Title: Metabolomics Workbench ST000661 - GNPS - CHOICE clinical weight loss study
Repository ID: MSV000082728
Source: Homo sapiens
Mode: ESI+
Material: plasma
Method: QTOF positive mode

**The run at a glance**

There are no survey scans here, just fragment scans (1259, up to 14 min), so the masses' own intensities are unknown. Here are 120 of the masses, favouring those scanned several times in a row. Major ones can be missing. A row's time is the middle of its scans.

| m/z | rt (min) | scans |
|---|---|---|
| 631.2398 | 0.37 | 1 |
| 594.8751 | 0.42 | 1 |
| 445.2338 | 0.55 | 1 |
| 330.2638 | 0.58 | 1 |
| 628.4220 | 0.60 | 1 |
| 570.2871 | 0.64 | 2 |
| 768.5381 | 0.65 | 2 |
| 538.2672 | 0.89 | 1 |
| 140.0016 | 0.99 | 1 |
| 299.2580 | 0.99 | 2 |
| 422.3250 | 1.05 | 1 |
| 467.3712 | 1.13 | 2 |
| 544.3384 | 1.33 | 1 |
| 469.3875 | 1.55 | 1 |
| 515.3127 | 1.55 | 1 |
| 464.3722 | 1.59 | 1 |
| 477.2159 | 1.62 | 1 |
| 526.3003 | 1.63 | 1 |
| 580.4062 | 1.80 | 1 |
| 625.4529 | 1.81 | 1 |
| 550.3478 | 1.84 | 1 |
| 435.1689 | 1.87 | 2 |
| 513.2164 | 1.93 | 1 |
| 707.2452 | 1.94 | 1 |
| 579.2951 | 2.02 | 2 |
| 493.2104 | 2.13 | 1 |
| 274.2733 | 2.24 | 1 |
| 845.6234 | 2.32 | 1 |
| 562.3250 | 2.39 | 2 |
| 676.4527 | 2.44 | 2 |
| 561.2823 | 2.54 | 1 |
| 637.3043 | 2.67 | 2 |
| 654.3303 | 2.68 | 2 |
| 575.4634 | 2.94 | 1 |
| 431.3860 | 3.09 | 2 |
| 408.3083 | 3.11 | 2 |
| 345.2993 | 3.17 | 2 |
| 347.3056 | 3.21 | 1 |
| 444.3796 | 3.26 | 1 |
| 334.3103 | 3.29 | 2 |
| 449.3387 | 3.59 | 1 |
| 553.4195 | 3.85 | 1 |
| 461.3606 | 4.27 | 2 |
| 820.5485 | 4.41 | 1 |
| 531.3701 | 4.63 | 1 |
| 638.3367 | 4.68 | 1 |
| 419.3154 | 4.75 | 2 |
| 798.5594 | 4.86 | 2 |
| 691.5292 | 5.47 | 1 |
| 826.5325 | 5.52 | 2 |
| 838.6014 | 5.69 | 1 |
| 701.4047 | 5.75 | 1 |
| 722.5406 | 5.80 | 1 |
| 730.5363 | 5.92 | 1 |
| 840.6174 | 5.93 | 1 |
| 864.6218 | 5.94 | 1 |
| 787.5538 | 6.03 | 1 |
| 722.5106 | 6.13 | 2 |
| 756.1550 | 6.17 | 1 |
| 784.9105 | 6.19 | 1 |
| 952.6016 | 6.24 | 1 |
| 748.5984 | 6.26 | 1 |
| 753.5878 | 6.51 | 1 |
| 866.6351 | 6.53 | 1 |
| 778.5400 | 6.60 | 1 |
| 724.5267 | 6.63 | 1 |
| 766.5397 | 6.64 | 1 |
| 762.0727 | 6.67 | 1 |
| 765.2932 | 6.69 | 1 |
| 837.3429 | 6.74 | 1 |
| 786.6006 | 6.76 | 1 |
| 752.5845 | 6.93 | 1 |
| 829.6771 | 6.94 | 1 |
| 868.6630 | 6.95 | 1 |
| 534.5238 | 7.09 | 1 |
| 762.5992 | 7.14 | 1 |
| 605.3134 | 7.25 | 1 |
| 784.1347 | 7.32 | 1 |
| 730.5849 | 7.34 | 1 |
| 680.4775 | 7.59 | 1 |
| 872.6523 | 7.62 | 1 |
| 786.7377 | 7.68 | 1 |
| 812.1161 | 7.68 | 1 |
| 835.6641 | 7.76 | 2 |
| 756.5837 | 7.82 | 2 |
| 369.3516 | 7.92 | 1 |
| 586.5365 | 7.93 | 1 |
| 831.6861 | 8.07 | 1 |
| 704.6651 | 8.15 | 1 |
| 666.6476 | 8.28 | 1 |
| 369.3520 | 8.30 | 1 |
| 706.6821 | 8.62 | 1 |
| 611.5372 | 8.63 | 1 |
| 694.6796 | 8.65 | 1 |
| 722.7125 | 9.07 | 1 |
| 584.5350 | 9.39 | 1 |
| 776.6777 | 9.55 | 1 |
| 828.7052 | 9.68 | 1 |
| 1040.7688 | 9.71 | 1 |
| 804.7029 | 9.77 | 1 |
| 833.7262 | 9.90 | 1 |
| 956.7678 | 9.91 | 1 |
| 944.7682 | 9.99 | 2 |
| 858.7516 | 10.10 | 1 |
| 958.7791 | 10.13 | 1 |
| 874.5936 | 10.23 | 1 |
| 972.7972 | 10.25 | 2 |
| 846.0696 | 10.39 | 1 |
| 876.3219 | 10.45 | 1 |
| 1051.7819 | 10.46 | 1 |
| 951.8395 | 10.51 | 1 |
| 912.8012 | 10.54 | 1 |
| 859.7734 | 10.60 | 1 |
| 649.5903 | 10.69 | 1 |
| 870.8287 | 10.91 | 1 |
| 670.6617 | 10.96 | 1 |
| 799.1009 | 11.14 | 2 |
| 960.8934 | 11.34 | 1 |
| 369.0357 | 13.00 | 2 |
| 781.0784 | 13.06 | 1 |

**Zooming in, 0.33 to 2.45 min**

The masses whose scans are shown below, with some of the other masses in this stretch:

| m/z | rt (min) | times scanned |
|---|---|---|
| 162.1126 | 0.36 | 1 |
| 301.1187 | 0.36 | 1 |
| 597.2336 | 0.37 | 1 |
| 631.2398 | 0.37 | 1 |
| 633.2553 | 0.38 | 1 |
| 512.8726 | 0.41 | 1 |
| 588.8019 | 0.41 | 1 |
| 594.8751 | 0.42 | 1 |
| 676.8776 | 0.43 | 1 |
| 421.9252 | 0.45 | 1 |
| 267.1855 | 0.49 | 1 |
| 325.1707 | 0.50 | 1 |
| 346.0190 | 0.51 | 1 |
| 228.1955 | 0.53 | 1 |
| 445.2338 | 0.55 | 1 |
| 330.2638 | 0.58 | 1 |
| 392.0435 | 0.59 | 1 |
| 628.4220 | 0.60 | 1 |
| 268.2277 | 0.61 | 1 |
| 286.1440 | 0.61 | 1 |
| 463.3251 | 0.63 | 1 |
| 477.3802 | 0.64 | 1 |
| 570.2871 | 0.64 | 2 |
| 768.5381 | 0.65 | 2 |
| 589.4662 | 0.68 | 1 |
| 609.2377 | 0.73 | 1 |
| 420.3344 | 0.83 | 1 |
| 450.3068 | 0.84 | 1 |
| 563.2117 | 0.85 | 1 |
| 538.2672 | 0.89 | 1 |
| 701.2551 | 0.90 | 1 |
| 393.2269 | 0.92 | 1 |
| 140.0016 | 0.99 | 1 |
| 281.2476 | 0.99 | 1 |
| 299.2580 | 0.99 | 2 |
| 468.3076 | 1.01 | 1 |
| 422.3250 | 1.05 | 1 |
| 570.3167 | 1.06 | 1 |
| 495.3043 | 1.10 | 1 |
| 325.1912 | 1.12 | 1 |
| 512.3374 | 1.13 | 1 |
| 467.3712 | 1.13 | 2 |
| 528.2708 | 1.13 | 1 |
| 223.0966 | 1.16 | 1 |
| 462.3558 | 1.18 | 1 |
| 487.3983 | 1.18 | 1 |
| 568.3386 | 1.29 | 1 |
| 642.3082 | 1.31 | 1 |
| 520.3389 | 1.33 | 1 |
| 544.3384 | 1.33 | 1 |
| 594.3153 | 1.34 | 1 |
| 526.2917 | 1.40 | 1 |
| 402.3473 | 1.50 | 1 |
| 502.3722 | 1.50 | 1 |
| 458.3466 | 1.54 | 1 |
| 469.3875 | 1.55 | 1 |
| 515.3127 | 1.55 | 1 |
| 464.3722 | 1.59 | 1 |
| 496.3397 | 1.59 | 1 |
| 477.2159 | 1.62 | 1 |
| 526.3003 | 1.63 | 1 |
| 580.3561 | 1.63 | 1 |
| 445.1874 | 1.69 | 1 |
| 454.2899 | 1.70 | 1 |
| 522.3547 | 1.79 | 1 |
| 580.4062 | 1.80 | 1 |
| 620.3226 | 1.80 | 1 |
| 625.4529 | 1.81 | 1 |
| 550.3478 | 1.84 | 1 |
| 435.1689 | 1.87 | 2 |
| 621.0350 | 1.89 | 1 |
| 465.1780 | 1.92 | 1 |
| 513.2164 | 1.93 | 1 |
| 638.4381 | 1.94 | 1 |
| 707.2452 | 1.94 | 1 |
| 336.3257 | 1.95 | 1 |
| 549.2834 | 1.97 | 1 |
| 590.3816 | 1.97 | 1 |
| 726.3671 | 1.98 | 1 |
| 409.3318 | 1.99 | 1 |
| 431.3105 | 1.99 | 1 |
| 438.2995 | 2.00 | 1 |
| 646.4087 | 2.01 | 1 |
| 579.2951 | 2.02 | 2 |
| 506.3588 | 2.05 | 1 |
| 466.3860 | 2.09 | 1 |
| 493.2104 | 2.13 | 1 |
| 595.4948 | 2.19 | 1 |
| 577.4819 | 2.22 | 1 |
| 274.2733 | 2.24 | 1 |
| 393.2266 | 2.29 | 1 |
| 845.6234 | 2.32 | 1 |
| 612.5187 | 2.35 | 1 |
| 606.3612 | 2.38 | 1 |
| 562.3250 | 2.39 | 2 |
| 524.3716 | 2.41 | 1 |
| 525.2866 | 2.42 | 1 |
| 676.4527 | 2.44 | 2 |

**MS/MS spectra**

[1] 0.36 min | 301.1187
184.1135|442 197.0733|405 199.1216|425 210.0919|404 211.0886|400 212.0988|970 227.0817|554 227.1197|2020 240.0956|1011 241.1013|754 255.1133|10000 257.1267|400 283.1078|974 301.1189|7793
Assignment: Fragments: 283.1078 C16H15N2O3+, 255.1133 C15H15N2O2+, 227.0817 C13H11N2O2+, 184.1135 C13H14N+. Ion formula C16H17N2O4+; adduct and structure open. Possibly formed in the source.

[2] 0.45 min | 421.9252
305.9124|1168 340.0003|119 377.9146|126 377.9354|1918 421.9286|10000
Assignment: Likely inorganic or metal-containing ion.

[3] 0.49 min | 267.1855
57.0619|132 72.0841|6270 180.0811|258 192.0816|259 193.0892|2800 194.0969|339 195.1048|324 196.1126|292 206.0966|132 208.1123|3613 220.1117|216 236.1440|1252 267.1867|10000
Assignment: Neutral losses: CH5N to 236.1440, C3H9N to 208.1123. Fragment formulas: 236.1440 C17H18N+, 208.1123 C15H14N+. Likely desipramine, CNCCCN1c2ccccc2CCc2ccccc21 (C18H22N2, [M+H]+). Class: Benzazepines.
Ranked candidates for C18H22N2 [M+H]+:
- desipramine, CNCCCN1c2ccccc2CCc2ccccc21 85%
- not listed 15%

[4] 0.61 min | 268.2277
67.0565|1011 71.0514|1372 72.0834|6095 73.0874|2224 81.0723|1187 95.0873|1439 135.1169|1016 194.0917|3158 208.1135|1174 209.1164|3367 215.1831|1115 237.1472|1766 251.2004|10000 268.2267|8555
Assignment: Assigned ions: 251.2004 C16H27O2+, 135.1169 C10H15+. Ion formula probably C16H30NO2+.

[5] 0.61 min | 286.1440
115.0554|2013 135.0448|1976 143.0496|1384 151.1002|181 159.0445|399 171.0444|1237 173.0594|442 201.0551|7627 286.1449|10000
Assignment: C17H19NO3, seen as [M+H]+. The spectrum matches Piperine, O=C(C=CC=Cc1ccc2c(c1)OCO2)N1CCCCC1 (MSI level 2).

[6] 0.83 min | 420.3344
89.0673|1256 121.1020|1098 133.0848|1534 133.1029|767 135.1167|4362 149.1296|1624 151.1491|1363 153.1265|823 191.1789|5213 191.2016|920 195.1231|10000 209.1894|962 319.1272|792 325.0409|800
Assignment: Fragment formulas: 195.1231 C8H19O5+, 191.1789 C14H23+. Likely formula C22H42O6 ([M+NH4]+, ion C22H46NO6+).

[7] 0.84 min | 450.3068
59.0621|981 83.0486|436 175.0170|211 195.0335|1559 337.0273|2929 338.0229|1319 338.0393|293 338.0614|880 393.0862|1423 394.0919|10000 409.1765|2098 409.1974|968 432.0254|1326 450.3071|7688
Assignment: Ion formula probably C23H40N5O4+. This ion alone may not settle the call. Some main peaks are unassigned, so the spectrum may be mixed.

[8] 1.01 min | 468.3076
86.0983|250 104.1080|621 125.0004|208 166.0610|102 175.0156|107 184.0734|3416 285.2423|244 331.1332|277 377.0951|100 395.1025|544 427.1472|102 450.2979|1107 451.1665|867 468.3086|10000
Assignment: Fragments: 450.2979 C22H45NO6P+, 184.0734 C5H15NO4P+, 104.1080 C5H14NO+. Lipid: LPC 14:0 (C22H46NO7P, [M+H]+). Branching and the place of the chain on the backbone are not determined.

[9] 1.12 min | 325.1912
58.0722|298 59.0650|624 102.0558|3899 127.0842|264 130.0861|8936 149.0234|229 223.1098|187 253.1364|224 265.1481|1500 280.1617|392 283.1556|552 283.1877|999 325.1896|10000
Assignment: Tentative formulas, best first: C20H25N2O2+, score 0.69. Under C20H25N2O2+: fragments: 130.0861 C6H12NO2+, 102.0558 C4H8NO2+.

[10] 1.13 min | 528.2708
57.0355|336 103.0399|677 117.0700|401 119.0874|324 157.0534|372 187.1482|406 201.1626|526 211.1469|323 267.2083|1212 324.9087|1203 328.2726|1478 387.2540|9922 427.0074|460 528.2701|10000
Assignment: Neutral losses: C2H8NO4P to 387.2540. Fragments: 387.2540 C24H35O4+, 267.2083 C13H32O3P+, 103.0399 C4H7O3+. Ion formula probably C26H43NO8P+. Class: Glycerophospholipids.

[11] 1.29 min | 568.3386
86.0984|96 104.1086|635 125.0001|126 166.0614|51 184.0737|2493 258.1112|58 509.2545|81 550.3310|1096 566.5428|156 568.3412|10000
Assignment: Peaks explained: 550.3310 C30H49NO6P+, 184.0737 C5H15NO4P+, 125.0001 C2H6O4P+. LPC 22:6, C30H50NO7P, [M+H]+; lysophosphatidylcholine by its class-specific fragments.

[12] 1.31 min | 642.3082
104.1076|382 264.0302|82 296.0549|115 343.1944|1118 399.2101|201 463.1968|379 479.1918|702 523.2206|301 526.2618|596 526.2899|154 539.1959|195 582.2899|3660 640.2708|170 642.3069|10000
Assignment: Neutral losses: C2H4O2 to 582.2899. Small ions: 104.1076 C5H14NO+.

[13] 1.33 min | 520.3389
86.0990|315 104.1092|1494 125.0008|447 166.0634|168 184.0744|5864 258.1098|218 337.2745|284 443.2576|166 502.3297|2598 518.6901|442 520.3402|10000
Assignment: Losses: H2O (water) to 502.3297, C5H14NO4P (phosphocholine) to 337.2745. Marker ions: 184.0744 phosphocholine head group. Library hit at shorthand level: LPC 18:2 | C26H50NO7P | [M+H]+.

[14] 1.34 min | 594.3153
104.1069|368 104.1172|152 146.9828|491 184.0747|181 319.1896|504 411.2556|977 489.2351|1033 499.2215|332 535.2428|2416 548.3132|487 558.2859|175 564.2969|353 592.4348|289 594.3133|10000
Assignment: Neutral losses: CH2O2 to 548.3132, C3H9N to 535.2428. Small ions: 104.1069 C5H14NO+.

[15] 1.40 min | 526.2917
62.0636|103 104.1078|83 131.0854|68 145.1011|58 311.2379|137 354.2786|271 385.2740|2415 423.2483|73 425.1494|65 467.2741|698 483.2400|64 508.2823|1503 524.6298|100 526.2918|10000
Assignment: Assigned ions: 508.2823 C27H43NO6P+, 311.2379 C22H31O+. Level 3: LPE 22:6 | C27H44NO7P | [M+H]+. Double-bond position and branching are not determined.

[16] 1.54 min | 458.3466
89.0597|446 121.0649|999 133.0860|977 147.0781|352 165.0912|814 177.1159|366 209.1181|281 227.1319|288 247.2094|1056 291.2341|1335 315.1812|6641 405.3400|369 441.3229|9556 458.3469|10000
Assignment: Peaks explained: 441.3229 C25H45O6+, 315.1812 C16H27O6+, 165.0912 C10H13O2+, 121.0649 C8H9O+. Likely formula C25H44O6 ([M+NH4]+, ion C25H48NO6+).
Ranked candidates for C25H44O6 [M+NH4]+:
- CCCCCCC(C)(C)c1ccc(OCCOCCOCCOCCOCCO)cc1 50%
- CCCCCCCCCc1ccc(OCCOCCOCCOCCOCCO)cc1 6%
- CCC(C)CCC(CC)c1ccc(OCCOCCOCCOCCOCCO)cc1 4%
- CCCCCC(C)(CC)c1ccc(OCCOCCOCCOCCOCCO)cc1 4%
- not listed 36%

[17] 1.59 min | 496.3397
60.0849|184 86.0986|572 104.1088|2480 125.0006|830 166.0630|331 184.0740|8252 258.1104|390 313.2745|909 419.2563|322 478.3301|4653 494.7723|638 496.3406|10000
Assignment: Neutral losses: H2O (water) to 478.3301, C5H14NO4P (phosphocholine) to 313.2745. Marker ions: 184.0740 phosphocholine head group. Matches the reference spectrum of LPC 16:0: C24H50NO7P, ion [M+H]+.

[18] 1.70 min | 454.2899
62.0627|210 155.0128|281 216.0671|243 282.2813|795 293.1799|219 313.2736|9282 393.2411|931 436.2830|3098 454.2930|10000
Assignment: Assigned product ions: 436.2830 C21H43NO6P+, 393.2411 C19H38O6P+, 313.2736 C19H37O3+, 282.2813 C18H36NO+. Fragments are those of a lysophosphatidylethanolamine. Mass fits LPE 16:0, C21H44NO7P, as [M+H]+.

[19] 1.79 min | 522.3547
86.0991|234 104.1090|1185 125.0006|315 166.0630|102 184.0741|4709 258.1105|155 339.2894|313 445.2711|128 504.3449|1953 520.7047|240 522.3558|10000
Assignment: Fragment formulas: 504.3449 C26H51NO6P+, 184.0741 C5H15NO4P+, 125.0006 C2H6O4P+. Ion formula C26H53NO7P+; adduct and structure open.

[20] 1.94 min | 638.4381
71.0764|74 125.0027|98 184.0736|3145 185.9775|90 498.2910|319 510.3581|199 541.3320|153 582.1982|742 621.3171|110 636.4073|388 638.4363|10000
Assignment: Probably PS O-26:0, C32H64NO9P, as [M+H]+. A better scan would help confirm this.

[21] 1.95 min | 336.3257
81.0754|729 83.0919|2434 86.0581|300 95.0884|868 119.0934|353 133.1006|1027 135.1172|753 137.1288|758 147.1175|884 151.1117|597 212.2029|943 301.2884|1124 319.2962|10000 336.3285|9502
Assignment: Ion formula probably C22H42NO+. A better scan would help confirm this.

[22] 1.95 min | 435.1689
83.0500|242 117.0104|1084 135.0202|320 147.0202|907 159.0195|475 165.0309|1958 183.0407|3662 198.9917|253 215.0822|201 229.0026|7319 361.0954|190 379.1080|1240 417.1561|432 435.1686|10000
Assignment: Likely formula C19H32O7P2 ([M+H]+, ion C19H33O7P2+).
Ranked candidates for C19H32O7P2 [M+H]+:
- CC(C)(C)c1ccc(OP2OCC(CO)(COP(O)O)CO2)c(C(C)(C)C)c1 (in silico) 20%
- not listed 80%

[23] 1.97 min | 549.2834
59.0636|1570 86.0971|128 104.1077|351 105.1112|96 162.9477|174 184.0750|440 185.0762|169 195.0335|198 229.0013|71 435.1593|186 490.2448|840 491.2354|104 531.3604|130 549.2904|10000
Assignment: Small ions: 104.1077 C5H14NO+, 86.0971 C5H12N+.

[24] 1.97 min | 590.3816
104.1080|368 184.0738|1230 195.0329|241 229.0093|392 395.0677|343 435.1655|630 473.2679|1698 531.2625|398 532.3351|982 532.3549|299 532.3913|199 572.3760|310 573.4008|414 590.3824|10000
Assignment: Assigned ions: 473.2679 C24H42O7P+, 184.0738 C5H15NO4P+, 104.1080 C5H14NO+. Probably PC 22:2, C30H56NO8P, as [M+H]+.

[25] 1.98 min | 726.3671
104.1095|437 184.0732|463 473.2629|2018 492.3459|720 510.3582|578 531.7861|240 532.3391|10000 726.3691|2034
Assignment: Tentative formulas, best first: C36H56NO14+, score 0.32.

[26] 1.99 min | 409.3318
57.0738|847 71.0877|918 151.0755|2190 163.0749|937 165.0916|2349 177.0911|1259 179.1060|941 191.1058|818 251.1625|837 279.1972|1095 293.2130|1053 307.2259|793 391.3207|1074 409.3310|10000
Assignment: Ion formula probably C25H45O4+. A better scan would help confirm this.

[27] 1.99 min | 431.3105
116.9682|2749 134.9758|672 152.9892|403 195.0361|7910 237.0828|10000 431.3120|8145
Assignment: Ion formula probably C25H44NaO4+. This ion alone may not settle the call. Some main peaks are unassigned, so the spectrum may be mixed.

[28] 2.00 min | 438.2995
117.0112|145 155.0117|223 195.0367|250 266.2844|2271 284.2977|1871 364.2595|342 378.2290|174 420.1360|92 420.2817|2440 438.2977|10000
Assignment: Ion formula probably C21H45NO6P+. A better scan would help confirm this.

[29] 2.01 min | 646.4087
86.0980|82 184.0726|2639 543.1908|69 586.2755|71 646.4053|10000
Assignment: Ion formula probably C33H61NO9P+.

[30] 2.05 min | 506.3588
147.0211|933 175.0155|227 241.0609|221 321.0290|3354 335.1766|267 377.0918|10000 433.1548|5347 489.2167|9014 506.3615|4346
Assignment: Ion formula probably C26H53NO6P+. Some main peaks are unassigned, so the spectrum may be mixed.

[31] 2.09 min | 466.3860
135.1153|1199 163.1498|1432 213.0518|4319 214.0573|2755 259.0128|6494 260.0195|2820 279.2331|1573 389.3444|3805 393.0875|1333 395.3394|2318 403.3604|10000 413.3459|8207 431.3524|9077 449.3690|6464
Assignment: Neutral losses: H2O + NH3 to 431.3524. Ion formula C28H52NO4+; adduct and structure open. A better scan would help confirm this.

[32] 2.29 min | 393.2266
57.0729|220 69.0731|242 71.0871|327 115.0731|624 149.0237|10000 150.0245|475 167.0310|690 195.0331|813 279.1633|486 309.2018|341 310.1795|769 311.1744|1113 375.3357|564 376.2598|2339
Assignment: Ion formula probably C22H33O6+. A better scan would help confirm this.

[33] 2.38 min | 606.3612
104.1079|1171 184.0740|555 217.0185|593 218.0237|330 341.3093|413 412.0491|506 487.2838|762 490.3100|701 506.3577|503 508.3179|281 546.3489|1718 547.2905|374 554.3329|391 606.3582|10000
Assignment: Neutral losses: C3H9N to 547.2905. Small ions: 104.1079 C5H14NO+.

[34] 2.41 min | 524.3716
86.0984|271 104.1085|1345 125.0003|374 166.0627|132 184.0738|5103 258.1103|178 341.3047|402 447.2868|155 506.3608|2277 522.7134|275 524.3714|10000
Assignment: Lipid: LPC 18:0 (C26H54NO7P, [M+H]+).

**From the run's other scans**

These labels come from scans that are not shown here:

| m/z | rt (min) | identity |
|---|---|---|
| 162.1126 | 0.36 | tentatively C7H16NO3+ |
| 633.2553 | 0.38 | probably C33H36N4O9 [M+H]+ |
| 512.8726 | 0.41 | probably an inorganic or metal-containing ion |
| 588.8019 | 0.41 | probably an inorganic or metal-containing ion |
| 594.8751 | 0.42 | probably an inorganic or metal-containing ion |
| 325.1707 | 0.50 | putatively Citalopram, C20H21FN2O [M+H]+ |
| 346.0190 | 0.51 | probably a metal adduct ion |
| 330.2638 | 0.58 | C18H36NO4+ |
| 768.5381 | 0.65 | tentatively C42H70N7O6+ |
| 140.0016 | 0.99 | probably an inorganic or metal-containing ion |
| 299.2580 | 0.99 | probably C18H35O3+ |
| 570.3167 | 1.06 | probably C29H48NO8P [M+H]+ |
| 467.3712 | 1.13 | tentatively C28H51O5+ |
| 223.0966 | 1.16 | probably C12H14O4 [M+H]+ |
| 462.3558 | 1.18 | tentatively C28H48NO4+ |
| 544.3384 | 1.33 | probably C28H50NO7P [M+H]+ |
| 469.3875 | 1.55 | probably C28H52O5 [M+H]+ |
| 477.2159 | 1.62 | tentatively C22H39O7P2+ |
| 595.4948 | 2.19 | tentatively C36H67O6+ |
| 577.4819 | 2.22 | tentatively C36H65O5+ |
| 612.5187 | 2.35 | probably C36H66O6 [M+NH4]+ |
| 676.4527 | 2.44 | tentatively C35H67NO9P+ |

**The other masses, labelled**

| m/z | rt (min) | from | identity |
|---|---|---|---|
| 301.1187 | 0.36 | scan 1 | C16H17N2O4+ |
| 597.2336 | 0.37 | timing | probably [M+H-2H2O]+ of the molecule that gives 633.2553 (C33H36N4O9) |
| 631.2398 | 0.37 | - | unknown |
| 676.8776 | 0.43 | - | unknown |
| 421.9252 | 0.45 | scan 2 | probably an inorganic or metal-containing ion |
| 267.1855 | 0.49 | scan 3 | likely desipramine, C18H22N2 [M+H]+ |
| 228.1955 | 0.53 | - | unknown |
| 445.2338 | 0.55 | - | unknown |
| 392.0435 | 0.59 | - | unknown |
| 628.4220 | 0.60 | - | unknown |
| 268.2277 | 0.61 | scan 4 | tentatively C16H30NO2+ |
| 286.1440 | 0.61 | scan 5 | putatively Piperine, C17H19NO3 [M+H]+ |
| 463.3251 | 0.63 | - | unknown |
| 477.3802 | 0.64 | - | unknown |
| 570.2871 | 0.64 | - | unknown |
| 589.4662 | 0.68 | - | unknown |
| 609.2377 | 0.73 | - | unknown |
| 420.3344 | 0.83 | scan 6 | probably C22H42O6 [M+NH4]+ |
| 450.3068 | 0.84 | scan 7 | tentatively C23H40N5O4+ (the spectrum may be mixed) |
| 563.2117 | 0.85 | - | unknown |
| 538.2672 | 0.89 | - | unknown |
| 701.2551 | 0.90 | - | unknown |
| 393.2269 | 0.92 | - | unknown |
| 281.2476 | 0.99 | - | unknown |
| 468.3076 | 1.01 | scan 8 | LPC 14:0, C22H46NO7P [M+H]+ |
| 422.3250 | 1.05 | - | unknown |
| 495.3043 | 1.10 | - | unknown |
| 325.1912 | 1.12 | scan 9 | unknown |
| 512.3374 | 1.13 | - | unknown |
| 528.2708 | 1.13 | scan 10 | tentatively C26H43NO8P+ |
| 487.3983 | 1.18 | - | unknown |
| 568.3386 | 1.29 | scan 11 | LPC 22:6, C30H50NO7P [M+H]+ |
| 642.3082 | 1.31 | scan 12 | unknown |
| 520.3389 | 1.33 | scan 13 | putatively LPC 18:2, C26H50NO7P [M+H]+ |
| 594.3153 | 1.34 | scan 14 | unknown |
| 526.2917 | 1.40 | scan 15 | LPE 22:6, C27H44NO7P [M+H]+ |
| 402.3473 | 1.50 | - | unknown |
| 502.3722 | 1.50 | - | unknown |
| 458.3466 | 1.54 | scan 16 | probably C25H44O6 [M+NH4]+ |
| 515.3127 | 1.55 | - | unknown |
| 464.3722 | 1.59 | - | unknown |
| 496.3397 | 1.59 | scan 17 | putatively LPC 16:0, C24H50NO7P [M+H]+ |
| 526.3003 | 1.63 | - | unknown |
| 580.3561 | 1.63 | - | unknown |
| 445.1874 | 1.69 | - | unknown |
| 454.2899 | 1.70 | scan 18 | LPE 16:0, C21H44NO7P [M+H]+ |
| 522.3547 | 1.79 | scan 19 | C26H53NO7P+ |
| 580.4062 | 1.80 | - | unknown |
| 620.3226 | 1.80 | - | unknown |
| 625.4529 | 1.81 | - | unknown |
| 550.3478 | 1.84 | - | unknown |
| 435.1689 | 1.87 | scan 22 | probably C19H32O7P2 [M+H]+ |
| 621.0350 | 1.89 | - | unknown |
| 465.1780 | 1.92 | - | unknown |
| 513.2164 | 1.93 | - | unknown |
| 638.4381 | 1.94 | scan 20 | likely PS O-26:0, C32H64NO9P [M+H]+ |
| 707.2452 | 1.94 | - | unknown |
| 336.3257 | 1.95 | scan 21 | tentatively C22H42NO+ |
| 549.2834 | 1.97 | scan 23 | unknown |
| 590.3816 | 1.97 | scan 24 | likely PC 22:2, C30H56NO8P [M+H]+ |
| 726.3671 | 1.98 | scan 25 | unknown |
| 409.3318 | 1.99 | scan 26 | tentatively C25H45O4+ |
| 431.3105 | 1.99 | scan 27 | tentatively C25H44NaO4+ (the spectrum may be mixed) |
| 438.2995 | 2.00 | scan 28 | tentatively C21H45NO6P+ |
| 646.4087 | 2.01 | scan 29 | tentatively C33H61NO9P+ |
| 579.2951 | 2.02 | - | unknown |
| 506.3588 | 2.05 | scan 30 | tentatively C26H53NO6P+ (the spectrum may be mixed) |
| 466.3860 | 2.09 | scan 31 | probably C28H52NO4+ |
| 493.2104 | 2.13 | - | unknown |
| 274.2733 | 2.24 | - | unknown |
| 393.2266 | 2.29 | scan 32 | tentatively C22H33O6+ |
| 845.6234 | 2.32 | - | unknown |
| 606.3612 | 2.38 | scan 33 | unknown |
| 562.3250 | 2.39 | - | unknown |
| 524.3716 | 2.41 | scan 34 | LPC 18:0, C26H54NO7P [M+H]+ |
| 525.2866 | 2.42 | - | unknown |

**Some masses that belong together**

- At 0.38 min, 2 masses probably come from one molecule, C33H36N4O9: 633.2553 [M+H]+ and 597.2336 [M+H-2H2O]+.